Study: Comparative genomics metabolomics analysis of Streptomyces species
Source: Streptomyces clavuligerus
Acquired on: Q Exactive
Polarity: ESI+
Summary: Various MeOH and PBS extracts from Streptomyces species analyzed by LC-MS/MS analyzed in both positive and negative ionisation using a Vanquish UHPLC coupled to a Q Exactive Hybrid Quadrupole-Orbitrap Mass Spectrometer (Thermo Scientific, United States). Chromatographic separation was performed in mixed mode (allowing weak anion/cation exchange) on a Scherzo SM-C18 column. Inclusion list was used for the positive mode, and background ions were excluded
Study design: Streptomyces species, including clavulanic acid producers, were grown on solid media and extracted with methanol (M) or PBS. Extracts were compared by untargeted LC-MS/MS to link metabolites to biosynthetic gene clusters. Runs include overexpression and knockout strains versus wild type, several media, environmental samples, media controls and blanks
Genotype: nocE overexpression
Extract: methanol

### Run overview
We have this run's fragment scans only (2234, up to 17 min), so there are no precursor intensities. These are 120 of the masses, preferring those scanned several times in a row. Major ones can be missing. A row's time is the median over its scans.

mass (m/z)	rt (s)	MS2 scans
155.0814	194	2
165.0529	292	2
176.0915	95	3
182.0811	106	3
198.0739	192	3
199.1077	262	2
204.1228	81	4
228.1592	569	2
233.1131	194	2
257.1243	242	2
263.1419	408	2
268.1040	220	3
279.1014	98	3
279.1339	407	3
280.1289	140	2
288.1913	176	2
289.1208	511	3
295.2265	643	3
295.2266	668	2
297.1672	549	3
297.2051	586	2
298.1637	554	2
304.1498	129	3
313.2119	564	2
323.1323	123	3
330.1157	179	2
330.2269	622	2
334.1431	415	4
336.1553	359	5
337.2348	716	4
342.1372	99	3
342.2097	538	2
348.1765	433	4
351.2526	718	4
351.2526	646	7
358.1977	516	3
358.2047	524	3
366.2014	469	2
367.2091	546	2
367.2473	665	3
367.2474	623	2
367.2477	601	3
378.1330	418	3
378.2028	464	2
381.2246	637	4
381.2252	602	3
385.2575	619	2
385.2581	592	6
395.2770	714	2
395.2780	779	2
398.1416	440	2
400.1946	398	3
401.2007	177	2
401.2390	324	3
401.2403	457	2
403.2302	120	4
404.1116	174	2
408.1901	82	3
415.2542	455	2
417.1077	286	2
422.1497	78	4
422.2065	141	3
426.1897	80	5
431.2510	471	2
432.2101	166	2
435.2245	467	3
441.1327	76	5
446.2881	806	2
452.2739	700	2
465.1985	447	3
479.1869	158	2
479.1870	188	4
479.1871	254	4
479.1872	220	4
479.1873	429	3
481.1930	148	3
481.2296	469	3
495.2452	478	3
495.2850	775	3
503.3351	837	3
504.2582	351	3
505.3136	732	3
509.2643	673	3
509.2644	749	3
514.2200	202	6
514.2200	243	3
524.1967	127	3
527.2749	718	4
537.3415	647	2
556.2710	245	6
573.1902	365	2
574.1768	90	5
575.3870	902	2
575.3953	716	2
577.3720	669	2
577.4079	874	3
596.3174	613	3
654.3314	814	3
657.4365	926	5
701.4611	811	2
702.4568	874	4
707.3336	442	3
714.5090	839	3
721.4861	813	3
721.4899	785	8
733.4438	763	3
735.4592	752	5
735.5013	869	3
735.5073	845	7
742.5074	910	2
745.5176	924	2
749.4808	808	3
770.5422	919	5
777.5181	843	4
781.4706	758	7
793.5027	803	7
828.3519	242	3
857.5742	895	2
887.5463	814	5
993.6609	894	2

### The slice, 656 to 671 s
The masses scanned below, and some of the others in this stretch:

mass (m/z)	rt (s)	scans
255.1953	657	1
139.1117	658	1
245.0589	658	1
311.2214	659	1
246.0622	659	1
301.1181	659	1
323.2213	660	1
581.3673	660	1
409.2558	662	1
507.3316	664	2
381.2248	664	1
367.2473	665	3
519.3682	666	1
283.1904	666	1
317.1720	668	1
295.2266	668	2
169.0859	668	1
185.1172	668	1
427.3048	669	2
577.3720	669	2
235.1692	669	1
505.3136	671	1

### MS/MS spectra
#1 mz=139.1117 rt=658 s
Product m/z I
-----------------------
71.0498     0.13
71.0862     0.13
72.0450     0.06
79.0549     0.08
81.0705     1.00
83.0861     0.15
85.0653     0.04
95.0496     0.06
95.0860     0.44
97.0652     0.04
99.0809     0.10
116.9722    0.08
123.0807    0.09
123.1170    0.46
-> Composition C9H15O+; not identified further. Estimated probability 0.99.
Annotated peaks: 123.0807 C8H11O+ loss of CH4; 99.0809 C6H11O+ loss of C3H4; 97.0652 C6H9O+ loss of C3H6; 95.0860 C7H11+ loss of C2H4O; 95.0496 C6H7O+ loss of C3H8; 85.0653 C5H9O+ loss of C4H6; 83.0861 C6H11+ loss of C3H4O; 81.0705 C6H9+ loss of C3H6O; 79.0549 C6H7+ loss of C3H8O; 71.0862 C5H11+ loss of C4H4O; 71.0498 C4H7O+ loss of C5H8

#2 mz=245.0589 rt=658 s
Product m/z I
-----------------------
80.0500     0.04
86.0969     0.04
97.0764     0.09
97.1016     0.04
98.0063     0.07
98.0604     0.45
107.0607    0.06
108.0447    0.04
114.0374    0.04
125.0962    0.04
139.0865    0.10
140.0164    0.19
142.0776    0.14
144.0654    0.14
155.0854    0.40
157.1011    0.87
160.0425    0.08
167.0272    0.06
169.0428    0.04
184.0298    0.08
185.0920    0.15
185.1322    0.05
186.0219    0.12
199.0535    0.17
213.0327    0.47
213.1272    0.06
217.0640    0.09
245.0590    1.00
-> Tentative composition C9H13N2O4S+. Estimated probability 0.59.
Annotated peaks: 245.0590 precursor; 217.0640 C8H13N2O3S+ loss of CO; 213.0327 C8H9N2O3S+ loss of CH4O; 199.0535 C8H11N2O2S+ loss of CH2O2; 186.0219 C7H8NO3S+ loss of C2H5NO; 185.0920 C8H13N2O3+ loss of COS; 169.0428 C7H9N2OS+ loss of C2H4O3; 167.0272 C7H7N2OS+ loss of C2H6O3; 160.0425 C6H10NO2S+ loss of C3H3NO2; 144.0654 C6H10NO3+; 140.0164 C6H6NOS+; 139.0865 C7H11N2O+; 125.0962 C8H13O+; 114.0374 C5H8NS+; 108.0447 C6H6NO+; 107.0607 C6H7N2+; 98.0604 C5H8NO+; 98.0063 C4H4NS+; 97.1016 C7H13+; 97.0764 C5H9N2+; 80.0500 C5H6N+

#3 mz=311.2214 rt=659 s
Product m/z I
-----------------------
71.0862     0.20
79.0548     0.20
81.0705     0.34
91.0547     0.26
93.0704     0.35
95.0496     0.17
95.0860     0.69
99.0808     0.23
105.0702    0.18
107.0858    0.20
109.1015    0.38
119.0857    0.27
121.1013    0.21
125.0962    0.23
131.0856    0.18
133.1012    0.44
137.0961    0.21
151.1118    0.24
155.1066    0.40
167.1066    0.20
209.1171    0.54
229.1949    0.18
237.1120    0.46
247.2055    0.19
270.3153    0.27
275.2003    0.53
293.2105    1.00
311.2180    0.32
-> Composition C18H31O4+; not identified further. Estimated probability 1.00. Class: Fatty Acyls.
Annotated peaks: 293.2105 C18H29O3+ loss of H2O; 275.2003 C18H27O2+ loss of 2 H2O; 247.2055 C17H27O+ loss of CH2O2 + H2O; 229.1949 C17H25+; 209.1171 C12H17O3+; 167.1066 C10H15O2+; 155.1066 C9H15O2+; 151.1118 C10H15O+; 137.0961 C9H13O+; 133.1012 C10H13+; 131.0856 C10H11+; 125.0962 C8H13O+; 121.1013 C9H13+; 119.0857 C9H11+; 109.1015 C8H13+; 107.0858 C8H11+; 105.0702 C8H9+; 99.0808 C6H11O+; 95.0860 C7H11+; 95.0496 C6H7O+; 93.0704 C7H9+; 91.0547 C7H7+; 81.0705 C6H9+; 79.0548 C6H7+; 71.0862 C5H11+

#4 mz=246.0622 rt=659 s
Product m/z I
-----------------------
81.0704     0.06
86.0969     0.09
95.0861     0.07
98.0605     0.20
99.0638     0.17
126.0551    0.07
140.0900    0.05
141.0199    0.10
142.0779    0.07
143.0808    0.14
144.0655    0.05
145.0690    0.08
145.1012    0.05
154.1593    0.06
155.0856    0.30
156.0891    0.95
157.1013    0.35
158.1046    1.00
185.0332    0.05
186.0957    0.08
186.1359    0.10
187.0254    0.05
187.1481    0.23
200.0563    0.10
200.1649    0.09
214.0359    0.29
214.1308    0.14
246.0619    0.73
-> Precursor loses CH4O to 214.0359. Fragments with one fitting formula: 126.0551 C6H8NO2+, 98.0605 C5H8NO+. Formula: undetermined. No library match.

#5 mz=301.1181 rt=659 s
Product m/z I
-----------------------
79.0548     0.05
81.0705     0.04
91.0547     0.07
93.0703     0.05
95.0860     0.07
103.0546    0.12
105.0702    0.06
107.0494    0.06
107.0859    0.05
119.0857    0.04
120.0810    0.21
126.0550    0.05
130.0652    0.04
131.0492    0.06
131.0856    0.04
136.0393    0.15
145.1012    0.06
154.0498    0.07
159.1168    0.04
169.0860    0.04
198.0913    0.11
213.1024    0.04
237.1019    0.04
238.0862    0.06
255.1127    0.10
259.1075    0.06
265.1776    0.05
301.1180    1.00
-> Ion C16H17N2O4+, likely [M+H]+ of C16H16N2O4; structure open. Estimated probability 0.88. Class: Carboxylic acids and derivatives.
Annotated peaks: 301.1180 precursor; 259.1075 C14H15N2O3+ loss of C2H2O; 255.1127 C15H15N2O2+ loss of CH2O2; 238.0862 C15H12NO2+ loss of CH5NO2; 237.1019 C15H13N2O+ loss of CH2O2 + H2O; 213.1024 C13H13N2O+ loss of C3H4O3; 198.0913 C13H12NO+; 169.0860 C9H13O3+; 159.1168 C12H15+; 154.0498 C7H8NO3+; 145.1012 C11H13+; 136.0393 C7H6NO2+; 131.0856 C10H11+; 131.0492 C9H7O+; 130.0652 C9H8N+; 126.0550 C6H8NO2+; 120.0810 C8H10N+; 119.0857 C9H11+; 107.0859 C8H11+; 107.0494 C7H7O+; 105.0702 C8H9+; 103.0546 C8H7+; 95.0860 C7H11+; 93.0703 C7H9+; 91.0547 C7H7+; 81.0705 C6H9+; 79.0548 C6H7+

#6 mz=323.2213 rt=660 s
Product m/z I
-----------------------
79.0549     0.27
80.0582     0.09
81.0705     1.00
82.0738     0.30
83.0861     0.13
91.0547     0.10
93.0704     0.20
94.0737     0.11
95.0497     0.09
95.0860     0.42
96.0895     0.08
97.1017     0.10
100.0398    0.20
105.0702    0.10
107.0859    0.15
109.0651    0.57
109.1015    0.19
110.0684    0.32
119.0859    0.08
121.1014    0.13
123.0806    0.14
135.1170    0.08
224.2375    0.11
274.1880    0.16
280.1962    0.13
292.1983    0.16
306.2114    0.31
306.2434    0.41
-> Composition C19H31O4+; not identified further. Estimated probability 0.97.
Annotated peaks: 135.1170 C10H15+; 123.0806 C8H11O+; 121.1014 C9H13+; 119.0859 C9H11+; 109.1015 C8H13+; 109.0651 C7H9O+; 107.0859 C8H11+; 105.0702 C8H9+; 97.1017 C7H13+; 95.0860 C7H11+; 95.0497 C6H7O+; 93.0704 C7H9+; 91.0547 C7H7+; 83.0861 C6H11+; 81.0705 C6H9+; 79.0549 C6H7+

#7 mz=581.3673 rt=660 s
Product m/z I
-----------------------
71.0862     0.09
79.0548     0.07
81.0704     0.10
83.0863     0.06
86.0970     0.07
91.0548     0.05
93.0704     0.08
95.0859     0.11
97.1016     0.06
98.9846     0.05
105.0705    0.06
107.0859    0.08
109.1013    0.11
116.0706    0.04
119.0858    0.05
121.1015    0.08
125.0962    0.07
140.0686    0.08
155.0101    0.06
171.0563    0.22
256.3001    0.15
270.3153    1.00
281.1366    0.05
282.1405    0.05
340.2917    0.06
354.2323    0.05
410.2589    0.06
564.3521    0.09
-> Fragments with one fitting formula: 125.0962 C8H13O+, 121.1015 C9H13+, 109.1013 C8H13+, 107.0859 C8H11+, 105.0705 C8H9+, 97.1016 C7H13+, 95.0859 C7H11+, 93.0704 C7H9+, 91.0548 C7H7+, 86.0970 C5H12N+, 81.0704 C6H9+, 79.0548 C6H7+, 71.0862 C5H11+. Formula: undetermined. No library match.

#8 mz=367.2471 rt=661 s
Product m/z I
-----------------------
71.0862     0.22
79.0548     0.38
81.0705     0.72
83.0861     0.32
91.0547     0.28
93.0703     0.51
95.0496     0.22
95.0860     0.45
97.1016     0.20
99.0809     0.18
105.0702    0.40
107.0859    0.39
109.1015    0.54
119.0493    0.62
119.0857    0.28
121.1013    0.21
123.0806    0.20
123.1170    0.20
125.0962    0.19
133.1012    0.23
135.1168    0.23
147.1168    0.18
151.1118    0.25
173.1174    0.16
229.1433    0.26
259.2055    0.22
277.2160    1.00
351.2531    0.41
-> Composition C21H35O5+; not identified further. Estimated probability 0.98.
Annotated peaks: 277.2160 C18H29O2+ loss of C3H6O3; 259.2055 C18H27O+; 229.1433 C12H21O4+; 173.1174 C9H17O3+; 151.1118 C10H15O+; 147.1168 C11H15+; 135.1168 C10H15+; 133.1012 C10H13+; 125.0962 C8H13O+; 123.1170 C9H15+; 123.0806 C8H11O+; 121.1013 C9H13+; 119.0857 C9H11+; 119.0493 C8H7O+; 109.1015 C8H13+; 107.0859 C8H11+; 105.0702 C8H9+; 99.0809 C6H11O+; 97.1016 C7H13+; 95.0860 C7H11+; 95.0496 C6H7O+; 93.0703 C7H9+; 91.0547 C7H7+; 83.0861 C6H11+; 81.0705 C6H9+; 79.0548 C6H7+; 71.0862 C5H11+

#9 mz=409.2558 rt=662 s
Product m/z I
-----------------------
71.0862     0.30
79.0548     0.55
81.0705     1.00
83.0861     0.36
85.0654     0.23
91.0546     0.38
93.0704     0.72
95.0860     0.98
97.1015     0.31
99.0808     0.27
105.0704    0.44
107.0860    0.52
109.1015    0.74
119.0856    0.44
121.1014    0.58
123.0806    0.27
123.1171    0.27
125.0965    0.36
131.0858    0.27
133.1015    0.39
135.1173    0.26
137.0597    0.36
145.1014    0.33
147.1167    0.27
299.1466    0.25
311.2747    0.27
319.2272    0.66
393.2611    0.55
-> Fragments with one fitting formula: 147.1167 C11H15+, 145.1014 C11H13+, 135.1173 C10H15+, 133.1015 C10H13+, 131.0858 C10H11+, 125.0965 C8H13O+, 123.1171 C9H15+, 123.0806 C8H11O+, 121.1014 C9H13+, 119.0856 C9H11+, 109.1015 C8H13+, 107.0860 C8H11+, 105.0704 C8H9+, 99.0808 C6H11O+, 97.1015 C7H13+, 95.0860 C7H11+, 93.0704 C7H9+, 91.0546 C7H7+, 85.0654 C5H9O+, 83.0861 C6H11+, 81.0705 C6H9+, 79.0548 C6H7+, 71.0862 C5H11+. Possible markers: 91.0546 (benzyl or tropylium). Formula: undetermined. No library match.

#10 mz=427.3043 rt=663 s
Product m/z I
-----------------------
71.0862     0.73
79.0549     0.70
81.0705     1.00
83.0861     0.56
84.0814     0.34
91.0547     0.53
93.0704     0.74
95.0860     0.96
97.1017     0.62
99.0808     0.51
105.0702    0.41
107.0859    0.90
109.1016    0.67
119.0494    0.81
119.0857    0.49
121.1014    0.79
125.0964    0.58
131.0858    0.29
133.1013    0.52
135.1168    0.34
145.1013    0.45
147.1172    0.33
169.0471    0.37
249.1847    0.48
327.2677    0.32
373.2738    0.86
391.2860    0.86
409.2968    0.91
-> Precursor loses 3 H2O to 373.2738. Fragments with one fitting formula: 147.1172 C11H15+, 145.1013 C11H13+, 135.1168 C10H15+, 133.1013 C10H13+, 131.0858 C10H11+, 125.0964 C8H13O+, 121.1014 C9H13+, 119.0857 C9H11+, 109.1016 C8H13+, 107.0859 C8H11+, 105.0702 C8H9+, 99.0808 C6H11O+, 97.1017 C7H13+, 95.0860 C7H11+, 93.0704 C7H9+, 91.0547 C7H7+, 84.0814 C5H10N+, 83.0861 C6H11+, 81.0705 C6H9+, 79.0549 C6H7+, 71.0862 C5H11+. Possible markers: 91.0547 (benzyl or tropylium), 84.0814 (lysine or pipecolate immonium). Formula: undetermined. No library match.

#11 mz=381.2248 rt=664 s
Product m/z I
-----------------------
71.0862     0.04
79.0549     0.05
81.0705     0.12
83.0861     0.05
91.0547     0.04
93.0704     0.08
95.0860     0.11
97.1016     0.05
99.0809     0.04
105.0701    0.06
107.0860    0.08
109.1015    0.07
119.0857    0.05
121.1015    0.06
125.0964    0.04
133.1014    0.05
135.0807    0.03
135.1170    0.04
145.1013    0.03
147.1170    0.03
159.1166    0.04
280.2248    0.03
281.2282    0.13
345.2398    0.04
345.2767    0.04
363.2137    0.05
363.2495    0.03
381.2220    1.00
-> Fragments with one fitting formula: 159.1166 C12H15+, 147.1170 C11H15+, 145.1013 C11H13+, 135.1170 C10H15+, 135.0807 C9H11O+, 133.1014 C10H13+, 125.0964 C8H13O+, 121.1015 C9H13+, 119.0857 C9H11+, 109.1015 C8H13+, 107.0860 C8H11+, 105.0701 C8H9+, 99.0809 C6H11O+, 97.1016 C7H13+, 95.0860 C7H11+, 93.0704 C7H9+, 91.0547 C7H7+, 83.0861 C6H11+, 81.0705 C6H9+, 79.0549 C6H7+, 71.0862 C5H11+. Possible markers: 91.0547 (benzyl or tropylium). Formula: undetermined. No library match.

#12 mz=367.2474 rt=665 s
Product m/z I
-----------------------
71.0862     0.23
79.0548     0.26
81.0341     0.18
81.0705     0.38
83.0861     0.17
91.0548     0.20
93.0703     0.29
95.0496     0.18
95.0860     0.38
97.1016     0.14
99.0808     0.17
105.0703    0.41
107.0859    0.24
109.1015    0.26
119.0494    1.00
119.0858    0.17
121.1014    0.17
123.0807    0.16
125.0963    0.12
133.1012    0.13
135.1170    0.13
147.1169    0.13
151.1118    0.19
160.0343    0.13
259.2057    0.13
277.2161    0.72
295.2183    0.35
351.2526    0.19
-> Composition C21H35O5+; not identified further. Estimated probability 0.98.
Annotated peaks: 277.2161 C18H29O2+ loss of C3H6O3; 259.2057 C18H27O+; 151.1118 C10H15O+; 147.1169 C11H15+; 135.1170 C10H15+; 133.1012 C10H13+; 125.0963 C8H13O+; 123.0807 C8H11O+; 121.1014 C9H13+; 119.0858 C9H11+; 119.0494 C8H7O+; 109.1015 C8H13+; 107.0859 C8H11+; 105.0703 C8H9+; 99.0808 C6H11O+; 97.1016 C7H13+; 95.0860 C7H11+; 95.0496 C6H7O+; 93.0703 C7H9+; 91.0548 C7H7+; 83.0861 C6H11+; 81.0705 C6H9+; 81.0341 C5H5O+; 79.0548 C6H7+; 71.0862 C5H11+

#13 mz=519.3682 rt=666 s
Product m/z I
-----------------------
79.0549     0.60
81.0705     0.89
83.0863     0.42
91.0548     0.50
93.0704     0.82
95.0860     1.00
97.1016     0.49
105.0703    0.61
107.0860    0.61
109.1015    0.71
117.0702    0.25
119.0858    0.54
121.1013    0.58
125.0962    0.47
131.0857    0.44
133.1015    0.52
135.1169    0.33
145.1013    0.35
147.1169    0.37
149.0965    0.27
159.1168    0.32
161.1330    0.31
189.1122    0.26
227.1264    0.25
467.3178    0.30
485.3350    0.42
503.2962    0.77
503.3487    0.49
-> Fragments with one fitting formula: 161.1330 C12H17+, 159.1168 C12H15+, 149.0965 C10H13O+, 147.1169 C11H15+, 145.1013 C11H13+, 135.1169 C10H15+, 133.1015 C10H13+, 131.0857 C10H11+, 125.0962 C8H13O+, 121.1013 C9H13+, 119.0858 C9H11+, 117.0702 C9H9+, 109.1015 C8H13+, 107.0860 C8H11+, 105.0703 C8H9+, 97.1016 C7H13+, 95.0860 C7H11+, 93.0704 C7H9+, 91.0548 C7H7+, 83.0863 C6H11+, 81.0705 C6H9+, 79.0549 C6H7+. Possible markers: 91.0548 (benzyl or tropylium). Formula: undetermined. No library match.

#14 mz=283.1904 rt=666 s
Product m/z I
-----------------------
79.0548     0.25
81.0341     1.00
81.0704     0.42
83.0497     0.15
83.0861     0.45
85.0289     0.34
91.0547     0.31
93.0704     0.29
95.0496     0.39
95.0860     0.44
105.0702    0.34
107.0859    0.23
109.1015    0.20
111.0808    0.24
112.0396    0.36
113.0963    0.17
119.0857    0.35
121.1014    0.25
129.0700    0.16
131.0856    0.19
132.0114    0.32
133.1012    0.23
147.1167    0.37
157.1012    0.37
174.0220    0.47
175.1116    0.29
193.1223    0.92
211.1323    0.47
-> Ion C16H27O4+, likely [M+H]+ of C16H26O4; structure open. Estimated probability 0.82.
Annotated peaks: 211.1323 C12H19O3+ loss of C4H8O; 193.1223 C12H17O2+ loss of C4H10O2; 147.1167 C11H15+; 133.1012 C10H13+; 131.0856 C10H11+; 129.0700 C10H9+; 121.1014 C9H13+; 119.0857 C9H11+; 113.0963 C7H13O+; 111.0808 C7H11O+; 109.1015 C8H13+; 107.0859 C8H11+; 105.0702 C8H9+; 95.0860 C7H11+; 95.0496 C6H7O+; 93.0704 C7H9+; 91.0547 C7H7+; 85.0289 C4H5O2+; 83.0861 C6H11+; 83.0497 C5H7O+; 81.0704 C6H9+; 81.0341 C5H5O+; 79.0548 C6H7+

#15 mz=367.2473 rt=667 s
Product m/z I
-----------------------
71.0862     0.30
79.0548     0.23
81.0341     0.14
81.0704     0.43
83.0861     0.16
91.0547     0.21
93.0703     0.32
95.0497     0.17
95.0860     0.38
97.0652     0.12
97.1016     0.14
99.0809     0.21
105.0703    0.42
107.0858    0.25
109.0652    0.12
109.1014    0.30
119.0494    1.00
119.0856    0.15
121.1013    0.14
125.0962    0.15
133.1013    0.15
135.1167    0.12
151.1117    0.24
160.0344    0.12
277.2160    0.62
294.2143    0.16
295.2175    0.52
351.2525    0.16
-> Composition C21H35O5+; not identified further. Estimated probability 0.98.
Annotated peaks: 277.2160 C18H29O2+ loss of C3H6O3; 151.1117 C10H15O+; 135.1167 C10H15+; 133.1013 C10H13+; 125.0962 C8H13O+; 121.1013 C9H13+; 119.0856 C9H11+; 119.0494 C8H7O+; 109.1014 C8H13+; 109.0652 C7H9O+; 107.0858 C8H11+; 105.0703 C8H9+; 99.0809 C6H11O+; 97.1016 C7H13+; 97.0652 C6H9O+; 95.0860 C7H11+; 95.0497 C6H7O+; 93.0703 C7H9+; 91.0547 C7H7+; 83.0861 C6H11+; 81.0704 C6H9+; 81.0341 C5H5O+; 79.0548 C6H7+; 71.0862 C5H11+

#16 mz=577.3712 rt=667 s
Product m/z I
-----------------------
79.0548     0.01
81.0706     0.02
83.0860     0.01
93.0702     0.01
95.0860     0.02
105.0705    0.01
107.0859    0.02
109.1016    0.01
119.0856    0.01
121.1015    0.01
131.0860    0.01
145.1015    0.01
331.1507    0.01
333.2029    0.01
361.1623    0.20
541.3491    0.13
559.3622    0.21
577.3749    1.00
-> Precursor loses H2O to 559.3622. Fragments with one fitting formula: 109.1016 C8H13+, 107.0859 C8H11+, 95.0860 C7H11+, 93.0702 C7H9+, 81.0706 C6H9+, 79.0548 C6H7+. Tentative formulas, best first: C31H54NaO8+, score 0.41. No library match.

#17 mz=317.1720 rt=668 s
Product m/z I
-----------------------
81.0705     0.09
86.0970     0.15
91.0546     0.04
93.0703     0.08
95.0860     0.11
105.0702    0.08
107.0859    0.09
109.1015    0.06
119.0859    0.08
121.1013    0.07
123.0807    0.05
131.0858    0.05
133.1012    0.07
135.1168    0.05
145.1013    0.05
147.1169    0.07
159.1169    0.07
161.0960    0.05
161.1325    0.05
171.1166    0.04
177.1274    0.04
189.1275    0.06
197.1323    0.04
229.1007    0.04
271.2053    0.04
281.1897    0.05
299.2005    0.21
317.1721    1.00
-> Fragments with one fitting formula: 161.1325 C12H17+, 159.1169 C12H15+, 147.1169 C11H15+, 145.1013 C11H13+, 135.1168 C10H15+, 133.1012 C10H13+, 131.0858 C10H11+, 123.0807 C8H11O+, 121.1013 C9H13+, 119.0859 C9H11+, 109.1015 C8H13+, 107.0859 C8H11+, 105.0702 C8H9+, 95.0860 C7H11+, 93.0703 C7H9+, 91.0546 C7H7+, 86.0970 C5H12N+, 81.0705 C6H9+. Possible markers: 91.0546 (benzyl or tropylium), 86.0970 (leucine or isoleucine immonium). Formula: undetermined. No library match.

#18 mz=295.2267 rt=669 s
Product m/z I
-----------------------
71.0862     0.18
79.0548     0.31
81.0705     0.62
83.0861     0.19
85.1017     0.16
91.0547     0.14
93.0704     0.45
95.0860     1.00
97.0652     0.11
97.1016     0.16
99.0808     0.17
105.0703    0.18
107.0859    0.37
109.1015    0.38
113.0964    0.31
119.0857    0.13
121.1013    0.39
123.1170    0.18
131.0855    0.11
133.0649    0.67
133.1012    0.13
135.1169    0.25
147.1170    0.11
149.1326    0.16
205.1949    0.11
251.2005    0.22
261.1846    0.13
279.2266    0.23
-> Ion C18H31O3+, likely [M+H]+ of C18H30O3; structure open. Estimated probability 0.88.
Annotated peaks: 261.1846 C17H25O2+; 251.2005 C16H27O2+ loss of C2H4O; 205.1949 C15H25+ loss of C3H6O3; 149.1326 C11H17+; 147.1170 C11H15+; 135.1169 C10H15+; 133.1012 C10H13+; 133.0649 C9H9O+; 131.0855 C10H11+; 123.1170 C9H15+; 121.1013 C9H13+; 119.0857 C9H11+; 113.0964 C7H13O+; 109.1015 C8H13+; 107.0859 C8H11+; 105.0703 C8H9+; 99.0808 C6H11O+; 97.1016 C7H13+; 97.0652 C6H9O+; 95.0860 C7H11+; 93.0704 C7H9+; 91.0547 C7H7+; 85.1017 C6H13+; 83.0861 C6H11+; 81.0705 C6H9+; 79.0548 C6H7+; 71.0862 C5H11+

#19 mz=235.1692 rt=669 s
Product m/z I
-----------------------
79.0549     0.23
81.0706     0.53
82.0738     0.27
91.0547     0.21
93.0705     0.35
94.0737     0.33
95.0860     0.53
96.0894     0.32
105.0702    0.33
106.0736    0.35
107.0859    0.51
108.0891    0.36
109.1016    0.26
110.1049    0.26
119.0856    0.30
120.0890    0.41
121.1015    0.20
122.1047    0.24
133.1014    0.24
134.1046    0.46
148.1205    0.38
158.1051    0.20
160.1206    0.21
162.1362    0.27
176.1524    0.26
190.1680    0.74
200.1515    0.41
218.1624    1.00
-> Ion C15H23O2+, likely [M+H]+ of C15H22O2; structure open. Some main peaks are unassigned, so the spectrum may be mixed.

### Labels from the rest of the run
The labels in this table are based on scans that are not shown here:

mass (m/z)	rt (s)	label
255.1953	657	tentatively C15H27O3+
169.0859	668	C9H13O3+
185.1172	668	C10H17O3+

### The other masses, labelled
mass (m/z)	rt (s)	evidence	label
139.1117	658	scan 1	C9H15O+
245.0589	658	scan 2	tentatively C9H13N2O4S+
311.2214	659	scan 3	C18H31O4+
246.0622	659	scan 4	unassigned
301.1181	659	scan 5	probably C16H16N2O4 [M+H]+
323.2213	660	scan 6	C19H31O4+
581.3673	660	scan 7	unassigned
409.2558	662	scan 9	unassigned
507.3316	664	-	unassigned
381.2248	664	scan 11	unassigned
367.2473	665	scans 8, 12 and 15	C21H35O5+
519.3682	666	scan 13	unassigned
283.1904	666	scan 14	probably C16H26O4 [M+H]+
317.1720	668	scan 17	unassigned
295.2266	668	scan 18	probably C18H30O3 [M+H]+
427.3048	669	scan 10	unassigned
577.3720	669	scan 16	unassigned
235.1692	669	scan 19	probably C15H22O2 [M+H]+ (the spectrum may be mixed)
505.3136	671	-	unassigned